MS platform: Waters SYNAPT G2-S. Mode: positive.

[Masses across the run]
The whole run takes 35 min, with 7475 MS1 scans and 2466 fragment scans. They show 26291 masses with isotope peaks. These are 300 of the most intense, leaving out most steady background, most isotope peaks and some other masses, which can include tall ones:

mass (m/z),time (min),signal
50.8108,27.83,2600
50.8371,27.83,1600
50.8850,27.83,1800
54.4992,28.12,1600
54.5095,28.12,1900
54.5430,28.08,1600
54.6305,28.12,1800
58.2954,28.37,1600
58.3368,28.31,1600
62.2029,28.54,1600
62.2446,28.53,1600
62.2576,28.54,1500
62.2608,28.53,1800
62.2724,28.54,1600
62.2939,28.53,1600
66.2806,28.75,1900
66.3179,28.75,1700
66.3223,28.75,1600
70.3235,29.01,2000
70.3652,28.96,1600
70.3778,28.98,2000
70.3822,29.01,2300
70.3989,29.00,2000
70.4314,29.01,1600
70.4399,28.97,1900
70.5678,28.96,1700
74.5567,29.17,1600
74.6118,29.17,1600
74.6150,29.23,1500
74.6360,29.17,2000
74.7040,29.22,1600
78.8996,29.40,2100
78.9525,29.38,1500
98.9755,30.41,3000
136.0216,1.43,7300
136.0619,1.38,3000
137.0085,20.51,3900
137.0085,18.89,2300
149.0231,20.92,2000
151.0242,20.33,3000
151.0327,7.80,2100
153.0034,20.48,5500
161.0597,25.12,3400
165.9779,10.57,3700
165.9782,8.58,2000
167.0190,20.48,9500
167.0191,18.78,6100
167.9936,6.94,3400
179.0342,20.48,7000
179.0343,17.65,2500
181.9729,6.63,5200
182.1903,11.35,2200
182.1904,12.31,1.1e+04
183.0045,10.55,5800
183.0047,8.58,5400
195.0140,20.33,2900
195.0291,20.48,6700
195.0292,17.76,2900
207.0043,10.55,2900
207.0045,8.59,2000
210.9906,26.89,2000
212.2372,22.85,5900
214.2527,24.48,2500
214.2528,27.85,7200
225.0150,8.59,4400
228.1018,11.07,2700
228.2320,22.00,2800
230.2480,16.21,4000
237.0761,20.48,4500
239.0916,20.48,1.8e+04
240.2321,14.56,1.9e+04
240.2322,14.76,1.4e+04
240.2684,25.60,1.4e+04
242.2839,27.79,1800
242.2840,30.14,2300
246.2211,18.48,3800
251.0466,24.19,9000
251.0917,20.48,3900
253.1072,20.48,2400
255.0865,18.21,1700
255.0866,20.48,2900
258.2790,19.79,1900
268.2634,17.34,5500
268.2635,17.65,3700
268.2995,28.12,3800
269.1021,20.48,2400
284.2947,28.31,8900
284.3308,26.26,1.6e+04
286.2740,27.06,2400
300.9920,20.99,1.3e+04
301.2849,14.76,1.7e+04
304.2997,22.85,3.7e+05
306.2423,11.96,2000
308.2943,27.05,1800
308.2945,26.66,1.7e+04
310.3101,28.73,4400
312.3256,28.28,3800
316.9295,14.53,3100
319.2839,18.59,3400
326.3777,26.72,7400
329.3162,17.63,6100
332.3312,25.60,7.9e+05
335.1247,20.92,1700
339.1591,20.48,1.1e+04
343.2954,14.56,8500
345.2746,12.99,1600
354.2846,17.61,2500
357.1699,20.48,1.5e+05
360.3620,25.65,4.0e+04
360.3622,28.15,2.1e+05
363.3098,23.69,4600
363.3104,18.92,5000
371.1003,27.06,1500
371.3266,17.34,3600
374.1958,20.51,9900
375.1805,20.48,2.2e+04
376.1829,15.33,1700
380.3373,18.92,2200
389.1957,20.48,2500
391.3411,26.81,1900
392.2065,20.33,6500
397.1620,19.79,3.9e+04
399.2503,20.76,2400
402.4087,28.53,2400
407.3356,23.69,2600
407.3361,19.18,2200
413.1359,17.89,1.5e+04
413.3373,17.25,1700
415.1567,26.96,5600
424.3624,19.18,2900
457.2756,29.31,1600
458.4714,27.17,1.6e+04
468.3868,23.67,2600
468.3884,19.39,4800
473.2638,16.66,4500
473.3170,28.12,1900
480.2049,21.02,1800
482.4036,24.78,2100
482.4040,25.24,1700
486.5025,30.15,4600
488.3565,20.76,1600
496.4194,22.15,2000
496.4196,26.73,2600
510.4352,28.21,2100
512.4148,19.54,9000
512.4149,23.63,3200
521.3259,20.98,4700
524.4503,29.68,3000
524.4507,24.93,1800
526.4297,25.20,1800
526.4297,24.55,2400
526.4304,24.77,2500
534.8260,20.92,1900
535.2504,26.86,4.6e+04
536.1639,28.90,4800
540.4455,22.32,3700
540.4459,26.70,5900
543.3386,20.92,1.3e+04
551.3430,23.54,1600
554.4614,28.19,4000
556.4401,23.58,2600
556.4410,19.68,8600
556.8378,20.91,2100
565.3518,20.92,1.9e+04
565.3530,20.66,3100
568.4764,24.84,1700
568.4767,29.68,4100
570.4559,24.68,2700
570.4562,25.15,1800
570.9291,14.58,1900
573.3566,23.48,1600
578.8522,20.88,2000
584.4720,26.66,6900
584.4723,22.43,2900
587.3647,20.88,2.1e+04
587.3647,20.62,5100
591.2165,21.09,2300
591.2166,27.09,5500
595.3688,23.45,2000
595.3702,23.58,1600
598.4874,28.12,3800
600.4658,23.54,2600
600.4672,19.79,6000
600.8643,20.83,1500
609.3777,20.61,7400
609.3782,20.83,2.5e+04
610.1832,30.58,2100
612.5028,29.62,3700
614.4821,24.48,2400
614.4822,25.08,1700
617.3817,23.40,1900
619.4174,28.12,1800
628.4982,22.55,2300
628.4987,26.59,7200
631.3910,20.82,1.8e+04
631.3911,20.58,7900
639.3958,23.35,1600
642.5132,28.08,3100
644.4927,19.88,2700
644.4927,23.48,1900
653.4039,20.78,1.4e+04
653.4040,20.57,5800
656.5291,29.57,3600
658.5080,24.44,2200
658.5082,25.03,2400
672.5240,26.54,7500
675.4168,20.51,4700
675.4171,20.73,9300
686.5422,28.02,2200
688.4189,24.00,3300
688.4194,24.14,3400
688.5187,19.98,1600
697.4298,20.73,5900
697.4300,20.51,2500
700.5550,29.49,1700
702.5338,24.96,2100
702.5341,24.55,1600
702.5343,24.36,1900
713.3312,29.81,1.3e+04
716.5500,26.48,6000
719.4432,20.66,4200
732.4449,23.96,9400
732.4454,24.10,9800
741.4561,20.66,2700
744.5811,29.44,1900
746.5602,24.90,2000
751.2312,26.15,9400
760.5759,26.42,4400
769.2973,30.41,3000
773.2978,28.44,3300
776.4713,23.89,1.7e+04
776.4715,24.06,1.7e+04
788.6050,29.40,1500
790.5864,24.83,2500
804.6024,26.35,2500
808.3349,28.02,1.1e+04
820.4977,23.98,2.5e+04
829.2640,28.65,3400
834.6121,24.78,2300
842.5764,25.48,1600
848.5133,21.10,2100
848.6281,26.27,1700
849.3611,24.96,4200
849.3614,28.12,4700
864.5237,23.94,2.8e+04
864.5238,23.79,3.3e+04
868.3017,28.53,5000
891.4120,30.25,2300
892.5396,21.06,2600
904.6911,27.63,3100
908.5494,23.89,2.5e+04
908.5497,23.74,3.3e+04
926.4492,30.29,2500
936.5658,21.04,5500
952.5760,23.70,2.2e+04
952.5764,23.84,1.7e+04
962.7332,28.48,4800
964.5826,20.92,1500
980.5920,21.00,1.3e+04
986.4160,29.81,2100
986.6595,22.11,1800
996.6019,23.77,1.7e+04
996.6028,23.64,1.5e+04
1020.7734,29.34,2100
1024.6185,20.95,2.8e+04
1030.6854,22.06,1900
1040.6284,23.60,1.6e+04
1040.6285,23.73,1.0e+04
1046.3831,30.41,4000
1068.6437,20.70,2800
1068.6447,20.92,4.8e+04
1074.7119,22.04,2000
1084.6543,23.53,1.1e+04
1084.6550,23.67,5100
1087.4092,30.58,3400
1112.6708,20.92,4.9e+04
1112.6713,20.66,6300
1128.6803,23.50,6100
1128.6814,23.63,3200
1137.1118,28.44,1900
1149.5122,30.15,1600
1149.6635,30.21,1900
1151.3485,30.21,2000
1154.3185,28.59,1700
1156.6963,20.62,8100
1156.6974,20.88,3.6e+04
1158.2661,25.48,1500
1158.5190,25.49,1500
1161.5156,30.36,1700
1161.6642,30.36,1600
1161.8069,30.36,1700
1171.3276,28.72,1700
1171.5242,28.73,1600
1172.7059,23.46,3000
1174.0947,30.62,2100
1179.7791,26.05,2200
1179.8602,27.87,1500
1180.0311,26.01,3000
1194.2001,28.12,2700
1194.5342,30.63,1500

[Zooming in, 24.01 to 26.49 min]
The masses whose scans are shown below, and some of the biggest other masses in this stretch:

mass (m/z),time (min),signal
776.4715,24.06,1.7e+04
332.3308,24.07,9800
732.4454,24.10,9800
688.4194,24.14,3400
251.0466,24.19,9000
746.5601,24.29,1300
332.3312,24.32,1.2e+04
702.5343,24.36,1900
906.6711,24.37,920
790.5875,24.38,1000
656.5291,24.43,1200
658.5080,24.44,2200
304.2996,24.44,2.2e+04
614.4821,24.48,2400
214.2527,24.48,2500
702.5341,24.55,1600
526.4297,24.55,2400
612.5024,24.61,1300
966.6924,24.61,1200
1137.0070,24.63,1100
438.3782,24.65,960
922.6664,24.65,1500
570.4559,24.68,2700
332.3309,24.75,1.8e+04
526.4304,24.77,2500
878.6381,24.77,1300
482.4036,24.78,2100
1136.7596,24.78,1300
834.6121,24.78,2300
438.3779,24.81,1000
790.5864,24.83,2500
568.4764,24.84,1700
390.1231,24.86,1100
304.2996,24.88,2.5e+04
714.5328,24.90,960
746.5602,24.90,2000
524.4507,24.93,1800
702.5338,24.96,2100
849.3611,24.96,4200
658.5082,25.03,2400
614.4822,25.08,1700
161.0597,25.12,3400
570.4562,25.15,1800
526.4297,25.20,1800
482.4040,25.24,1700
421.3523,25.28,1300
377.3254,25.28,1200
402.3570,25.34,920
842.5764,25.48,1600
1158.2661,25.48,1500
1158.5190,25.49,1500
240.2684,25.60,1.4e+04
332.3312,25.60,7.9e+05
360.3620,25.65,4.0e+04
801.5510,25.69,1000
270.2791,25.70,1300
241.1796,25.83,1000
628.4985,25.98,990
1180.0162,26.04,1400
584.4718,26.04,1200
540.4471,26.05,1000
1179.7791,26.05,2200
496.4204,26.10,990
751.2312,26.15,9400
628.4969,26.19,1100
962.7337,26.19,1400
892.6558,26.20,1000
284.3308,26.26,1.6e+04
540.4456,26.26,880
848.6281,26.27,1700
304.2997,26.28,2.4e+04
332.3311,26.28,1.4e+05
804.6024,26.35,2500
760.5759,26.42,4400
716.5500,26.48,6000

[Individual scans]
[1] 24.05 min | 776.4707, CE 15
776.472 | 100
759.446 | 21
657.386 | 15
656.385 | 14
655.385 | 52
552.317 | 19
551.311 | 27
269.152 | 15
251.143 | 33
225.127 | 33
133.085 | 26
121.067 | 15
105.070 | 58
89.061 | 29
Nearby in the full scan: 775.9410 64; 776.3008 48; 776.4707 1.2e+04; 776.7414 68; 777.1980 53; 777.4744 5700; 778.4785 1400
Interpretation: Neutral losses: NH3 to 759.446.

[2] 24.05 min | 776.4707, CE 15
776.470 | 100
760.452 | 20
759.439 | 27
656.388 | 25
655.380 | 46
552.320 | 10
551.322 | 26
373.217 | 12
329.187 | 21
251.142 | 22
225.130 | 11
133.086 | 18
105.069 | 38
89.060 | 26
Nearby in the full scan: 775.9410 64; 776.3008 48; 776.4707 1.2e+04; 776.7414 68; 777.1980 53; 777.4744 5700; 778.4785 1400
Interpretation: Neutral losses: NH3 to 759.439.

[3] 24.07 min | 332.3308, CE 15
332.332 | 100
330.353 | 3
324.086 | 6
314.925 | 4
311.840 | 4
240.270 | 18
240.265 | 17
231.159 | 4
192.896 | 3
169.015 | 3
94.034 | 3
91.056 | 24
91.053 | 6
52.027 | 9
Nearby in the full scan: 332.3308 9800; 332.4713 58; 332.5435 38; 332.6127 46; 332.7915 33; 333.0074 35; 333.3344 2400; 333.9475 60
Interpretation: Tentatively Benzyl-dimethyl-tetradecylammonium, CCCCCCCCCCCCCC[N+](C)(C)Cc1ccccc1 or a related isomer (C23H42N, [M]+).

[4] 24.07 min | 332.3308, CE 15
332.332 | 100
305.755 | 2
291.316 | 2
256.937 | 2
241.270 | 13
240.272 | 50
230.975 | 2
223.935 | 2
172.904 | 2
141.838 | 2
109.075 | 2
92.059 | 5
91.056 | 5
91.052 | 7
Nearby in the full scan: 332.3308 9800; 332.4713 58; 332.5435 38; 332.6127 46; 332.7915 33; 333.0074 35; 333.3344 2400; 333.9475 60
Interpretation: Composition C23H42N+; not identified further. This scan alone may not settle the call.

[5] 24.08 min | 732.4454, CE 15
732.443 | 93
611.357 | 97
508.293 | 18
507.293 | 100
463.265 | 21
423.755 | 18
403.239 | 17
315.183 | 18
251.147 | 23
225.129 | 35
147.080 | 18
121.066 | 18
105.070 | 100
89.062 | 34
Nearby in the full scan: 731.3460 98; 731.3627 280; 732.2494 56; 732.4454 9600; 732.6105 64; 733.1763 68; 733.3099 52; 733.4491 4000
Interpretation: Ranked ion formulas (unconfirmed): C39H62N3O10+ 0.09.

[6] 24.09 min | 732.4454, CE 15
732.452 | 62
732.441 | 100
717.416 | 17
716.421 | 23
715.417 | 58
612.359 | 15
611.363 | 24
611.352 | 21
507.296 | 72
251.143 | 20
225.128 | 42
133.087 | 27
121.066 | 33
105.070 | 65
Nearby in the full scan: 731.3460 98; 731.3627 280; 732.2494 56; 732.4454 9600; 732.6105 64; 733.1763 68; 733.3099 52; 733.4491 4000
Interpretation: Neutral losses: NH3 to 715.417.

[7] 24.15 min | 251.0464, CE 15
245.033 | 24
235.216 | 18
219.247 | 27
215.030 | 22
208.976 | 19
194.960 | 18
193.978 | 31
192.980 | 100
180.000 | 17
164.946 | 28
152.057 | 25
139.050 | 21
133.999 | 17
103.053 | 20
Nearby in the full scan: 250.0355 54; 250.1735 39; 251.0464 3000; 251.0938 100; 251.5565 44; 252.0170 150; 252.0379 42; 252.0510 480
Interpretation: Ranked ion formulas (unconfirmed): C11H11N2O3S+ 0.24.

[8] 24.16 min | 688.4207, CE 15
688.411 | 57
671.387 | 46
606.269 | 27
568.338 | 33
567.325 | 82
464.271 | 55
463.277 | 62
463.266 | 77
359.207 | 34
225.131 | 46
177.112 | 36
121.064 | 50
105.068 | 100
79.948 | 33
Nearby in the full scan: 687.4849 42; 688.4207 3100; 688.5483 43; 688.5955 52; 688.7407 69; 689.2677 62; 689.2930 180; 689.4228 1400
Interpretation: Ranked ion formulas (unconfirmed): C42H58NO7+ 0.09.

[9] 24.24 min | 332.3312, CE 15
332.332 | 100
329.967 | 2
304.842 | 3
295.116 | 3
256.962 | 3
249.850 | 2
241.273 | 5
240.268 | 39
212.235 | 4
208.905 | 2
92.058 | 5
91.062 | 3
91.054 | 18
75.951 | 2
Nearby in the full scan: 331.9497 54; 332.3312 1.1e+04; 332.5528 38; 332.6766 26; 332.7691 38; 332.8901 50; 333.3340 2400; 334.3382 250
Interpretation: Tentatively Benzyl-dimethyl-tetradecylammonium, CCCCCCCCCCCCCC[N+](C)(C)Cc1ccccc1 or a related isomer (C23H42N, [M]+). (p = 0.58). Likely class: Benzene and substituted derivatives. This scan alone may not settle the call.
Annotated peaks:
  m/z 91.054 C7H7+
  m/z 212.235 C14H30N+ (C9H12 lost)
  m/z 240.268 C16H34N+ (C7H8 lost)
  m/z 332.332 C23H42N+ (precursor)

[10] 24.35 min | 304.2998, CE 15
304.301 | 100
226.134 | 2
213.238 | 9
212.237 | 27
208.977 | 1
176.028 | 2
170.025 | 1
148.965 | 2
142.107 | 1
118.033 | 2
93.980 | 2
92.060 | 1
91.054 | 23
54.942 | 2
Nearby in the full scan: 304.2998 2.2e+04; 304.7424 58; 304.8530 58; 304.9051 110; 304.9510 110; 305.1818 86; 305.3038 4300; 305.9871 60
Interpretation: Tentatively Benzododecinium, CCCCCCCCCCCC[N+](C)(C)Cc1ccccc1 or a related isomer (C21H38N, [M]+). This spectrum alone may not be enough to confirm it. (p = 0.63).
Annotated peaks:
  m/z 91.054 C7H7+
  m/z 212.237 C14H30N+ (C7H8 lost)
  m/z 304.301 C21H38N+ (precursor)

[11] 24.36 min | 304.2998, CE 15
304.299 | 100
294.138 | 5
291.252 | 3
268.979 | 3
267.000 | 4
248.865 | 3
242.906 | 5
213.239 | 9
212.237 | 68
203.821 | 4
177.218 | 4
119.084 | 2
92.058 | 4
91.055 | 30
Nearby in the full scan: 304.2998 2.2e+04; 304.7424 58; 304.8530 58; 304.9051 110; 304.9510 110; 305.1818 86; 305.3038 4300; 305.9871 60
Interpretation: Ranked ion formulas (unconfirmed): C21H38N+ 0.39.

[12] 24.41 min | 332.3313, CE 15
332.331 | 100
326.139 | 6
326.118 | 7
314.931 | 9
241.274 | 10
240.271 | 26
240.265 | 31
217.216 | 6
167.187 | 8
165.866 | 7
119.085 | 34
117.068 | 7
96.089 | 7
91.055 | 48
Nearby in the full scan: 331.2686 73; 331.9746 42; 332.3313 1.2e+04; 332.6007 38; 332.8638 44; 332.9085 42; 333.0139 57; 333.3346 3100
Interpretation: Tentative composition C23H42N+. (p = 0.66).
Possible structures (probability):
  Benzyl-dimethyl-tetradecylammonium, CCCCCCCCCCCCCC[N+](C)(C)Cc1ccccc1 as [M]+ 0.24
  Piptamine(antibiotic), CCCCCCCCCCCCCCCN(C)Cc1ccccc1 as [M+H]+ 0.03
  something else 0.73
Annotated peaks:
  m/z 91.055 C7H7+
  m/z 117.068 C9H9+
  m/z 119.085 C9H11+
  m/z 240.265 C16H34N+ (C7H8 lost)
  m/z 332.331 C23H42N+ (precursor)

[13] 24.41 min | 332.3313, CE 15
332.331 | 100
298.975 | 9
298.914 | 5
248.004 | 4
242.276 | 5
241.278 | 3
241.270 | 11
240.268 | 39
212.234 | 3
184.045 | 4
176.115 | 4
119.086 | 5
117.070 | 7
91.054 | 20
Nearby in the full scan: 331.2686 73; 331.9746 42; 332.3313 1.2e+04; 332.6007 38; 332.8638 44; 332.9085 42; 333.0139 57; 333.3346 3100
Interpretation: Tentatively Benzyl-dimethyl-tetradecylammonium, CCCCCCCCCCCCCC[N+](C)(C)Cc1ccccc1 or a related isomer (C23H42N, [M]+). (p = 0.62). Likely class: Benzene and substituted derivatives.
Annotated peaks:
  m/z 91.054 C7H7+
  m/z 117.070 C9H9+
  m/z 119.086 C9H11+
  m/z 212.234 C14H30N+ (C9H12 lost)
  m/z 240.268 C16H34N+ (C7H8 lost)
  m/z 332.331 C23H42N+ (precursor)

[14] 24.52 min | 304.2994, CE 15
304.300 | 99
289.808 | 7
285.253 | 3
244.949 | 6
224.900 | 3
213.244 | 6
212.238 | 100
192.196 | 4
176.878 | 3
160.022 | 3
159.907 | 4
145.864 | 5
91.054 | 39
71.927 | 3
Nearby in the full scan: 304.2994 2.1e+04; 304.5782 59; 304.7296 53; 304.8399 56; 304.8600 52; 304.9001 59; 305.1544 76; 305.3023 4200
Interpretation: Composition C21H38N+; not identified further. (p = 0.97). Likely class: Benzene and substituted derivatives. This scan alone may not settle the call.
Annotated peaks:
  m/z 91.054 C7H7+
  m/z 212.238 C14H30N+ (C7H8 lost)
  m/z 304.300 C21H38N+ (precursor)

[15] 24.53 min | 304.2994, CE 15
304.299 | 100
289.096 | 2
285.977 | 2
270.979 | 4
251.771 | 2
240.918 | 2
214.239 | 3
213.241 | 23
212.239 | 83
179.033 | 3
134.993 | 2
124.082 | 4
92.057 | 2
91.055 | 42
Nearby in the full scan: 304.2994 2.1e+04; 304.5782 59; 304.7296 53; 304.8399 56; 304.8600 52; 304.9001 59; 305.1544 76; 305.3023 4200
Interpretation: Composition C21H38N+; not identified further. (p = 0.97). Likely class: Benzene and substituted derivatives. This scan alone may not settle the call.
Annotated peaks:
  m/z 91.055 C7H7+
  m/z 212.239 C14H30N+ (C7H8 lost)
  m/z 304.299 C21H38N+ (precursor)

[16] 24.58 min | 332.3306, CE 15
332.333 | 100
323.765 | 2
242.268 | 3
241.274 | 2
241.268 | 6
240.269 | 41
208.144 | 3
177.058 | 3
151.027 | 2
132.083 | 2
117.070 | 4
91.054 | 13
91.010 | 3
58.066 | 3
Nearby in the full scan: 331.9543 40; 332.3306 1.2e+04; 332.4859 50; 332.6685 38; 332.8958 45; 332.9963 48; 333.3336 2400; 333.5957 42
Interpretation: Tentatively Benzyl-dimethyl-tetradecylammonium, CCCCCCCCCCCCCC[N+](C)(C)Cc1ccccc1 or a related isomer (C23H42N, [M]+). (p = 0.62). Likely class: Benzene and substituted derivatives.
Annotated peaks:
  m/z 58.066 C3H8N+
  m/z 91.054 C7H7+
  m/z 117.070 C9H9+
  m/z 240.269 C16H34N+ (C7H8 lost)
  m/z 332.333 C23H42N+ (precursor)

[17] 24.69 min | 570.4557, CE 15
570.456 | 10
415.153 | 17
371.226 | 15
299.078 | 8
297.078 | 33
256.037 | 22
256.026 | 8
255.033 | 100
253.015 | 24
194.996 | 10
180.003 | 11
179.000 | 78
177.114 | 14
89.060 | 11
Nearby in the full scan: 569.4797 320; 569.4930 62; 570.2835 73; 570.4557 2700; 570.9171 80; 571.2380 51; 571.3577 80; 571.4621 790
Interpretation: Tentative composition C29H64NO9+. This spectrum alone may not be enough to confirm it.

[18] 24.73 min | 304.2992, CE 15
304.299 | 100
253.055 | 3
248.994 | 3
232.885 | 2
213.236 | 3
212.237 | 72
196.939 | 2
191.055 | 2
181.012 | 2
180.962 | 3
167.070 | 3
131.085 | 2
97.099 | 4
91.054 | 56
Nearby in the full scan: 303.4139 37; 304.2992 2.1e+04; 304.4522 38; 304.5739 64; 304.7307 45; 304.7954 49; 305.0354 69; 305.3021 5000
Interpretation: Composition C21H38N+; not identified further. (p = 0.97). Likely class: Benzene and substituted derivatives. This scan alone may not settle the call.
Annotated peaks:
  m/z 91.054 C7H7+
  m/z 97.099 C7H13+
  m/z 212.237 C14H30N+ (C7H8 lost)
  m/z 304.299 C21H38N+ (precursor)

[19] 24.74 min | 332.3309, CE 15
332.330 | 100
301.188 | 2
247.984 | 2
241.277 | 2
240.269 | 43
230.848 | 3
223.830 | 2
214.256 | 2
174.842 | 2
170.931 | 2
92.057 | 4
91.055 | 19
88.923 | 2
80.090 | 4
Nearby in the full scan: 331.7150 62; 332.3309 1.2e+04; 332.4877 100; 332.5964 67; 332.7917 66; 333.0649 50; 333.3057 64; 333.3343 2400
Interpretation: Tentatively Benzyl-dimethyl-tetradecylammonium, CCCCCCCCCCCCCC[N+](C)(C)Cc1ccccc1 or a related isomer (C23H42N, [M]+). (p = 0.62). Likely class: Benzene and substituted derivatives.
Annotated peaks:
  m/z 91.055 C7H7+
  m/z 240.269 C16H34N+ (C7H8 lost)
  m/z 332.330 C23H42N+ (precursor)

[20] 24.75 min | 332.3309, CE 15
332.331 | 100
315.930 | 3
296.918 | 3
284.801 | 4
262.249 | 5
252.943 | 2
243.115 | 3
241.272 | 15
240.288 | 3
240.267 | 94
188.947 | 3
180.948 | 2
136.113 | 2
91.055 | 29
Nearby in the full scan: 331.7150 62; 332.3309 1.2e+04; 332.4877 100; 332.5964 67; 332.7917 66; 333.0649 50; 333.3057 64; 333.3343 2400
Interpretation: Tentatively Benzyl-dimethyl-tetradecylammonium, CCCCCCCCCCCCCC[N+](C)(C)Cc1ccccc1 or a related isomer (C23H42N, [M]+). (p = 0.58). Likely class: Benzene and substituted derivatives. This scan alone may not settle the call.
Annotated peaks:
  m/z 91.055 C7H7+
  m/z 240.267 C16H34N+ (C7H8 lost)
  m/z 262.249 C18H32N+ (C5H10 lost)
  m/z 332.331 C23H42N+ (precursor)

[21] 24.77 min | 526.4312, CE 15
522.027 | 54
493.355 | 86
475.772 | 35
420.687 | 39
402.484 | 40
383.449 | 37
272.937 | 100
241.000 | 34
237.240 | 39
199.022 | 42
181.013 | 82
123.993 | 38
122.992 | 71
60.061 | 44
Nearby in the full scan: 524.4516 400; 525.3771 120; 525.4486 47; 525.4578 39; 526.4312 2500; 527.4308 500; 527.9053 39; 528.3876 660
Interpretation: No confident match or formula.

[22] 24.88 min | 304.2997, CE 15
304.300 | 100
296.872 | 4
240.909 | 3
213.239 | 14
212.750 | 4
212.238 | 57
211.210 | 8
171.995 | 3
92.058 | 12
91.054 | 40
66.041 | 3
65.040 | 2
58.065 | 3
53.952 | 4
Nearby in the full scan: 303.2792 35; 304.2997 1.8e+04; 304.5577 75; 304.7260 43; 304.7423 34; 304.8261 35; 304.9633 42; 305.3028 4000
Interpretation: Composition C21H38N+; not identified further. (p = 0.97). Likely class: Benzene and substituted derivatives. This scan alone may not settle the call.
Annotated peaks:
  m/z 58.065 C3H8N+
  m/z 65.040 C5H5+
  m/z 91.054 C7H7+
  m/z 212.238 C14H30N+ (C7H8 lost)
  m/z 304.300 C21H38N+ (precursor)

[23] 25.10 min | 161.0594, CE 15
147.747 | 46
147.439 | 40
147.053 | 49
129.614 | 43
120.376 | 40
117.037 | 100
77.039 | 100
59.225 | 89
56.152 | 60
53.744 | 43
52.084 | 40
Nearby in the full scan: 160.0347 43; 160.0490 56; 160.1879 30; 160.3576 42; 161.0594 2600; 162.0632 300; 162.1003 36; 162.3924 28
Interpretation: Tentative composition C10H9O2+. Much of the strong signal is not assigned to this ion.

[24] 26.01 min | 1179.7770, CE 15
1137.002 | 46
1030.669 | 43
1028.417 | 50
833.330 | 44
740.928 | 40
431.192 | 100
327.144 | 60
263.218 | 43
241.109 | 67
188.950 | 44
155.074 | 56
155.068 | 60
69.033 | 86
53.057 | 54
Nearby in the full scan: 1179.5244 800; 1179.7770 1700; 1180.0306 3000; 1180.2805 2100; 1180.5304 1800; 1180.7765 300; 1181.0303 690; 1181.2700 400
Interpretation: Likely multiply charged ion. Another ion of the same compound would help confirm this. (p = 0.90) The spectrum may be mixed.

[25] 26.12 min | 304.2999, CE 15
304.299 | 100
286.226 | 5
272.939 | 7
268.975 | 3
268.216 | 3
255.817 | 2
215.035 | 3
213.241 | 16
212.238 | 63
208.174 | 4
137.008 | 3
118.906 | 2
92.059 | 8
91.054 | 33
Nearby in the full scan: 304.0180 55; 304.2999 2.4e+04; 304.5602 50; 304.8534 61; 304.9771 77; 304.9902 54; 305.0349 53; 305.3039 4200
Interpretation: Tentative composition C21H38N+. This spectrum alone may not be enough to confirm it. (p = 0.64).
Possible structures for C21H38N [M]+ (probability):
  Benzododecinium, CCCCCCCCCCCC[N+](C)(C)Cc1ccccc1 0.47
  something else 0.53
Annotated peaks:
  m/z 91.054 C7H7+
  m/z 212.238 C14H30N+ (C7H8 lost)
  m/z 304.299 C21H38N+ (precursor)

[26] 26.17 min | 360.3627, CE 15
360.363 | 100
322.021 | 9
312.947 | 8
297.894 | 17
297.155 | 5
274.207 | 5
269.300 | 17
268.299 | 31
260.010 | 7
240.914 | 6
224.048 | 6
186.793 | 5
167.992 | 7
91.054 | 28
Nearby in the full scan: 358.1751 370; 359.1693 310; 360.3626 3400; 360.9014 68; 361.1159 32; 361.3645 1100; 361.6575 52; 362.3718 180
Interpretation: Tentatively Cetalkonium, CCCCCCCCCCCCCCCC[N+](C)(C)Cc1ccccc1 or a related isomer (C25H46N, [M]+).

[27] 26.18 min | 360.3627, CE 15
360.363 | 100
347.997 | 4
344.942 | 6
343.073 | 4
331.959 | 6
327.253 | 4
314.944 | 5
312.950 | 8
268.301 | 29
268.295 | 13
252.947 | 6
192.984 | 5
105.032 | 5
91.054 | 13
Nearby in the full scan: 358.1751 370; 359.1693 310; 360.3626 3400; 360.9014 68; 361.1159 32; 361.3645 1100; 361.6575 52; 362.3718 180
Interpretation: Tentatively Cetalkonium, CCCCCCCCCCCCCCCC[N+](C)(C)Cc1ccccc1 or a related isomer (C25H46N, [M]+).

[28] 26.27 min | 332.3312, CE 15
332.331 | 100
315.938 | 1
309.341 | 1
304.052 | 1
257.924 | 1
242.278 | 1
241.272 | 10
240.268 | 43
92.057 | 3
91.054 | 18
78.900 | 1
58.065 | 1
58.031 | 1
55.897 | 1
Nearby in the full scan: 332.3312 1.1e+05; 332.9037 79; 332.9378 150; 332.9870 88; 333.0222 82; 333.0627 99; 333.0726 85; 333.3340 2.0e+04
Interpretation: Tentatively Benzyl-dimethyl-tetradecylammonium, CCCCCCCCCCCCCC[N+](C)(C)Cc1ccccc1 or a related isomer (C23H42N, [M]+). This spectrum alone may not be enough to confirm it. (p = 0.58).
Annotated peaks:
  m/z 91.054 C7H7+
  m/z 240.268 C16H34N+ (C7H8 lost)
  m/z 332.331 C23H42N+ (precursor)

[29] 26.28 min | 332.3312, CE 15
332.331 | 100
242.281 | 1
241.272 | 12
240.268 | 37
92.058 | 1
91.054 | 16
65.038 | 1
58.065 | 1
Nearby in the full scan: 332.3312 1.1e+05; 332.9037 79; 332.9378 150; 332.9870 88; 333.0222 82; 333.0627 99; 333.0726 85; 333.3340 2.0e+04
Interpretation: Tentatively Benzyl-dimethyl-tetradecylammonium, CCCCCCCCCCCCCC[N+](C)(C)Cc1ccccc1 or a related isomer (C23H42N, [M]+). (p = 0.59). Likely class: Benzene and substituted derivatives.
Annotated peaks:
  m/z 91.054 C7H7+
  m/z 240.268 C16H34N+ (C7H8 lost)
  m/z 332.331 C23H42N+ (precursor)

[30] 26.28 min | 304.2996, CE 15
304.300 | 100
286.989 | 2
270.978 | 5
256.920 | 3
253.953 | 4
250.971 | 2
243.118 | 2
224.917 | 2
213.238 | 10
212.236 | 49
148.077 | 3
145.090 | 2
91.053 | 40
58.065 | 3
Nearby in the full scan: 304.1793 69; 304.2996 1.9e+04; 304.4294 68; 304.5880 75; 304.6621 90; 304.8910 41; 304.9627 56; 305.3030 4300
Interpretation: [M]+ of C21H38N; probably Benzododecinium, CCCCCCCCCCCC[N+](C)(C)Cc1ccccc1 or a near isomer. (p = 0.90). Likely class: Benzene and substituted derivatives. This scan alone may not settle the call.
Annotated peaks:
  m/z 58.065 C3H8N+
  m/z 91.053 C7H7+
  m/z 212.236 C14H30N+ (C7H8 lost)
  m/z 304.300 C21H38N+ (precursor)

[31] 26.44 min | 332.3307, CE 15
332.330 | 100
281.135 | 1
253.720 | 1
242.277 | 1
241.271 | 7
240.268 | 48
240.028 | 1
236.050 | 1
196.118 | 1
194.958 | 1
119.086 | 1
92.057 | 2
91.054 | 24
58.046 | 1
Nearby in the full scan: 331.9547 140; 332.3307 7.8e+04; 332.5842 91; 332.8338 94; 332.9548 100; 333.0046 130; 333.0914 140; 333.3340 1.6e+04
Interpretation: Tentatively Benzyl-dimethyl-tetradecylammonium, CCCCCCCCCCCCCC[N+](C)(C)Cc1ccccc1 or a related isomer (C23H42N, [M]+). This spectrum alone may not be enough to confirm it. (p = 0.60).
Annotated peaks:
  m/z 91.054 C7H7+
  m/z 240.268 C16H34N+ (C7H8 lost)
  m/z 332.330 C23H42N+ (precursor)

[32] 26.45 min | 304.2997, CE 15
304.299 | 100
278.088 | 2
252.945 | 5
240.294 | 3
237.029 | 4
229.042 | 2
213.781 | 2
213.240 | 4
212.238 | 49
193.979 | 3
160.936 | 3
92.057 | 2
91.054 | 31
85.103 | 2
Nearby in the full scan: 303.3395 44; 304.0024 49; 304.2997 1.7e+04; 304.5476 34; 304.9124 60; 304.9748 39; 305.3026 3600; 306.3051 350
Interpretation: Tentative composition C21H38N+. This spectrum alone may not be enough to confirm it. (p = 0.63).
Possible structures for C21H38N [M]+ (probability):
  Benzododecinium, CCCCCCCCCCCC[N+](C)(C)Cc1ccccc1 0.47
  something else 0.53
Annotated peaks:
  m/z 91.054 C7H7+
  m/z 212.238 C14H30N+ (C7H8 lost)
  m/z 304.299 C21H38N+ (precursor)

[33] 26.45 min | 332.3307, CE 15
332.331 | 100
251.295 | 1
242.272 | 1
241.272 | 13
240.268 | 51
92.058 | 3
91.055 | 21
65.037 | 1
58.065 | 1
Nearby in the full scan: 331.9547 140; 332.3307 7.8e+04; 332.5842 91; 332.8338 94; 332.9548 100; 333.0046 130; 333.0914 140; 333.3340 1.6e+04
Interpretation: Tentatively Benzyl-dimethyl-tetradecylammonium, CCCCCCCCCCCCCC[N+](C)(C)Cc1ccccc1 or a related isomer (C23H42N, [M]+). (p = 0.59). Likely class: Benzene and substituted derivatives.
Annotated peaks:
  m/z 91.055 C7H7+
  m/z 240.268 C16H34N+ (C7H8 lost)
  m/z 332.331 C23H42N+ (precursor)

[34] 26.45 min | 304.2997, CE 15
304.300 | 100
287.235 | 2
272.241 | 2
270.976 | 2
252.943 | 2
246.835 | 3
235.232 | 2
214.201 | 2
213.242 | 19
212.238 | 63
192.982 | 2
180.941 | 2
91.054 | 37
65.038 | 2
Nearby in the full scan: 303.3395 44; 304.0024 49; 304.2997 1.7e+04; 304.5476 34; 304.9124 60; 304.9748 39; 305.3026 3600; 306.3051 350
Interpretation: Tentatively Benzododecinium, CCCCCCCCCCCC[N+](C)(C)Cc1ccccc1 or a related isomer (C21H38N, [M]+). (p = 0.53). Likely class: Benzene and substituted derivatives.
Annotated peaks:
  m/z 91.054 C7H7+
  m/z 212.238 C14H30N+ (C7H8 lost)
  m/z 304.300 C21H38N+ (precursor)

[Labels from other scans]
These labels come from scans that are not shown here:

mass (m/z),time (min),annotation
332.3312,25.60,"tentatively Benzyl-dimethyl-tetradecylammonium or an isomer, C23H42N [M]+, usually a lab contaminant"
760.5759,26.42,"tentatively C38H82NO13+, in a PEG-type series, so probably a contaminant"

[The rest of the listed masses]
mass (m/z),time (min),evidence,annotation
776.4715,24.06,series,"probably an ethoxylated polymer, one of a series 44.026 Da apart in neutral mass"
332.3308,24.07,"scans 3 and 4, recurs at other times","tentatively Benzyl-dimethyl-tetradecylammonium or an isomer, C23H42N [M]+, usually a lab contaminant (perhaps background, or a peak's tail)"
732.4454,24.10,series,"probably an ethoxylated polymer, one of a series 44.026 Da apart in neutral mass"
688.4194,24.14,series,"probably an ethoxylated polymer, one of a series 44.026 Da apart in neutral mass"
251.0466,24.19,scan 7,not assigned
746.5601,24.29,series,"probably an ethoxylated polymer, one of a series 44.026 Da apart in neutral mass"
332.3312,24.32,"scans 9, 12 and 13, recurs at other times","tentatively Benzyl-dimethyl-tetradecylammonium or an isomer, C23H42N [M]+, usually a lab contaminant (perhaps background, or a peak's tail)"
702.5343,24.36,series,"probably an ethoxylated polymer, one of a series 44.026 Da apart in neutral mass"
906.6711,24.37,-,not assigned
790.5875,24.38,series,"probably an ethoxylated polymer, one of a series 44.026 Da apart in neutral mass"
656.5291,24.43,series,"probably an ethoxylated polymer, one of a series 44.026 Da apart in neutral mass"
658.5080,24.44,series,"probably an ethoxylated polymer, one of a series 44.026 Da apart in neutral mass"
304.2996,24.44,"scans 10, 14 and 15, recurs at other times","tentatively Benzododecinium or an isomer, C21H38N [M]+, usually a lab contaminant (perhaps background, or a peak's tail)"
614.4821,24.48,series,"probably an ethoxylated polymer, one of a series 44.026 Da apart in neutral mass"
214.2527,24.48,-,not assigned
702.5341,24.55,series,"probably an ethoxylated polymer, one of a series 44.026 Da apart in neutral mass"
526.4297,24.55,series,"probably an ethoxylated polymer, one of a series 44.026 Da apart in neutral mass"
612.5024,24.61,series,"probably an ethoxylated polymer, one of a series 44.026 Da apart in neutral mass"
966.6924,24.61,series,"probably an ethoxylated polymer, one of a series 44.026 Da apart in neutral mass"
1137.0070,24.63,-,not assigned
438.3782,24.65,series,"probably an ethoxylated polymer, one of a series 44.026 Da apart in neutral mass"
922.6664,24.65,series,"probably an ethoxylated polymer, one of a series 44.026 Da apart in neutral mass"
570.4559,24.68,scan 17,"tentatively C29H64NO9+, in a PEG-type series, so probably a contaminant"
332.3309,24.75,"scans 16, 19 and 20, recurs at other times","tentatively Benzyl-dimethyl-tetradecylammonium or an isomer, C23H42N [M]+, usually a lab contaminant (perhaps background, or a peak's tail)"
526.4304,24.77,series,"probably an ethoxylated polymer, one of a series 44.026 Da apart in neutral mass"
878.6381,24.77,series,"probably an ethoxylated polymer, one of a series 44.026 Da apart in neutral mass"
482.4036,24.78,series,"probably an ethoxylated polymer, one of a series 44.026 Da apart in neutral mass"
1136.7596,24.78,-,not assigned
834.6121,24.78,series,"probably an ethoxylated polymer, one of a series 44.026 Da apart in neutral mass"
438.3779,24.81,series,"probably an ethoxylated polymer, one of a series 44.026 Da apart in neutral mass"
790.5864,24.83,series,"probably an ethoxylated polymer, one of a series 44.026 Da apart in neutral mass"
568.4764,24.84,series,"probably an ethoxylated polymer, one of a series 44.026 Da apart in neutral mass"
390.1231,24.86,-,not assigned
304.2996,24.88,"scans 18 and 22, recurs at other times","probably C21H38N+ (perhaps background, or a peak's tail)"
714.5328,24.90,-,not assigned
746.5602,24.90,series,"probably an ethoxylated polymer, one of a series 44.026 Da apart in neutral mass"
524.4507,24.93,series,"probably an ethoxylated polymer, one of a series 44.026 Da apart in neutral mass"
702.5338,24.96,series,"probably an ethoxylated polymer, one of a series 44.026 Da apart in neutral mass"
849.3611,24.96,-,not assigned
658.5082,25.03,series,"probably an ethoxylated polymer, one of a series 44.026 Da apart in neutral mass"
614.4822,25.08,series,"probably an ethoxylated polymer, one of a series 44.026 Da apart in neutral mass"
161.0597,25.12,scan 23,tentatively C10H9O2+ (the spectrum may be mixed)
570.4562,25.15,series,"probably an ethoxylated polymer, one of a series 44.026 Da apart in neutral mass"
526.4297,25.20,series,"probably an ethoxylated polymer, one of a series 44.026 Da apart in neutral mass"
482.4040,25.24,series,"probably an ethoxylated polymer, one of a series 44.026 Da apart in neutral mass"
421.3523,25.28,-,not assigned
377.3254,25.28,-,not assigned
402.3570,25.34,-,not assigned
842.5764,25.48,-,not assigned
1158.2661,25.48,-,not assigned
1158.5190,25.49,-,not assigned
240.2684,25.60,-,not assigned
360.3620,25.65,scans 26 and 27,"tentatively Cetalkonium or an isomer, C25H46N [M]+, usually a lab contaminant"
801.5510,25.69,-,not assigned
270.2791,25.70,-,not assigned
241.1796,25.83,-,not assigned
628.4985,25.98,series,"probably an ethoxylated polymer, one of a series 44.026 Da apart in neutral mass"
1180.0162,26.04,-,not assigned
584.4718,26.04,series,"probably an ethoxylated polymer, one of a series 44.026 Da apart in neutral mass"
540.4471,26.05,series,"probably an ethoxylated polymer, one of a series 44.026 Da apart in neutral mass"
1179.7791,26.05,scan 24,probably a multiply charged ion
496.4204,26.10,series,"probably an ethoxylated polymer, one of a series 44.026 Da apart in neutral mass"
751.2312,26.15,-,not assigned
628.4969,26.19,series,"probably an ethoxylated polymer, one of a series 44.026 Da apart in neutral mass"
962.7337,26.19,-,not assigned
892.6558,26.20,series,"probably an ethoxylated polymer, one of a series 44.026 Da apart in neutral mass"
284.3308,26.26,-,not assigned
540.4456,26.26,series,"probably an ethoxylated polymer, one of a series 44.026 Da apart in neutral mass"
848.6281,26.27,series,"probably an ethoxylated polymer, one of a series 44.026 Da apart in neutral mass"
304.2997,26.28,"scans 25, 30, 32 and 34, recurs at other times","likely Benzododecinium or an isomer, C21H38N [M]+, usually a lab contaminant (perhaps background, or a peak's tail)"
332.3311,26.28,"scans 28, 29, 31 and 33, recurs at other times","tentatively Benzyl-dimethyl-tetradecylammonium or an isomer, C23H42N [M]+, usually a lab contaminant (perhaps background, or a peak's tail)"
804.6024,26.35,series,"probably an ethoxylated polymer, one of a series 44.026 Da apart in neutral mass"
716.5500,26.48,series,"probably an ethoxylated polymer, one of a series 44.026 Da apart in neutral mass"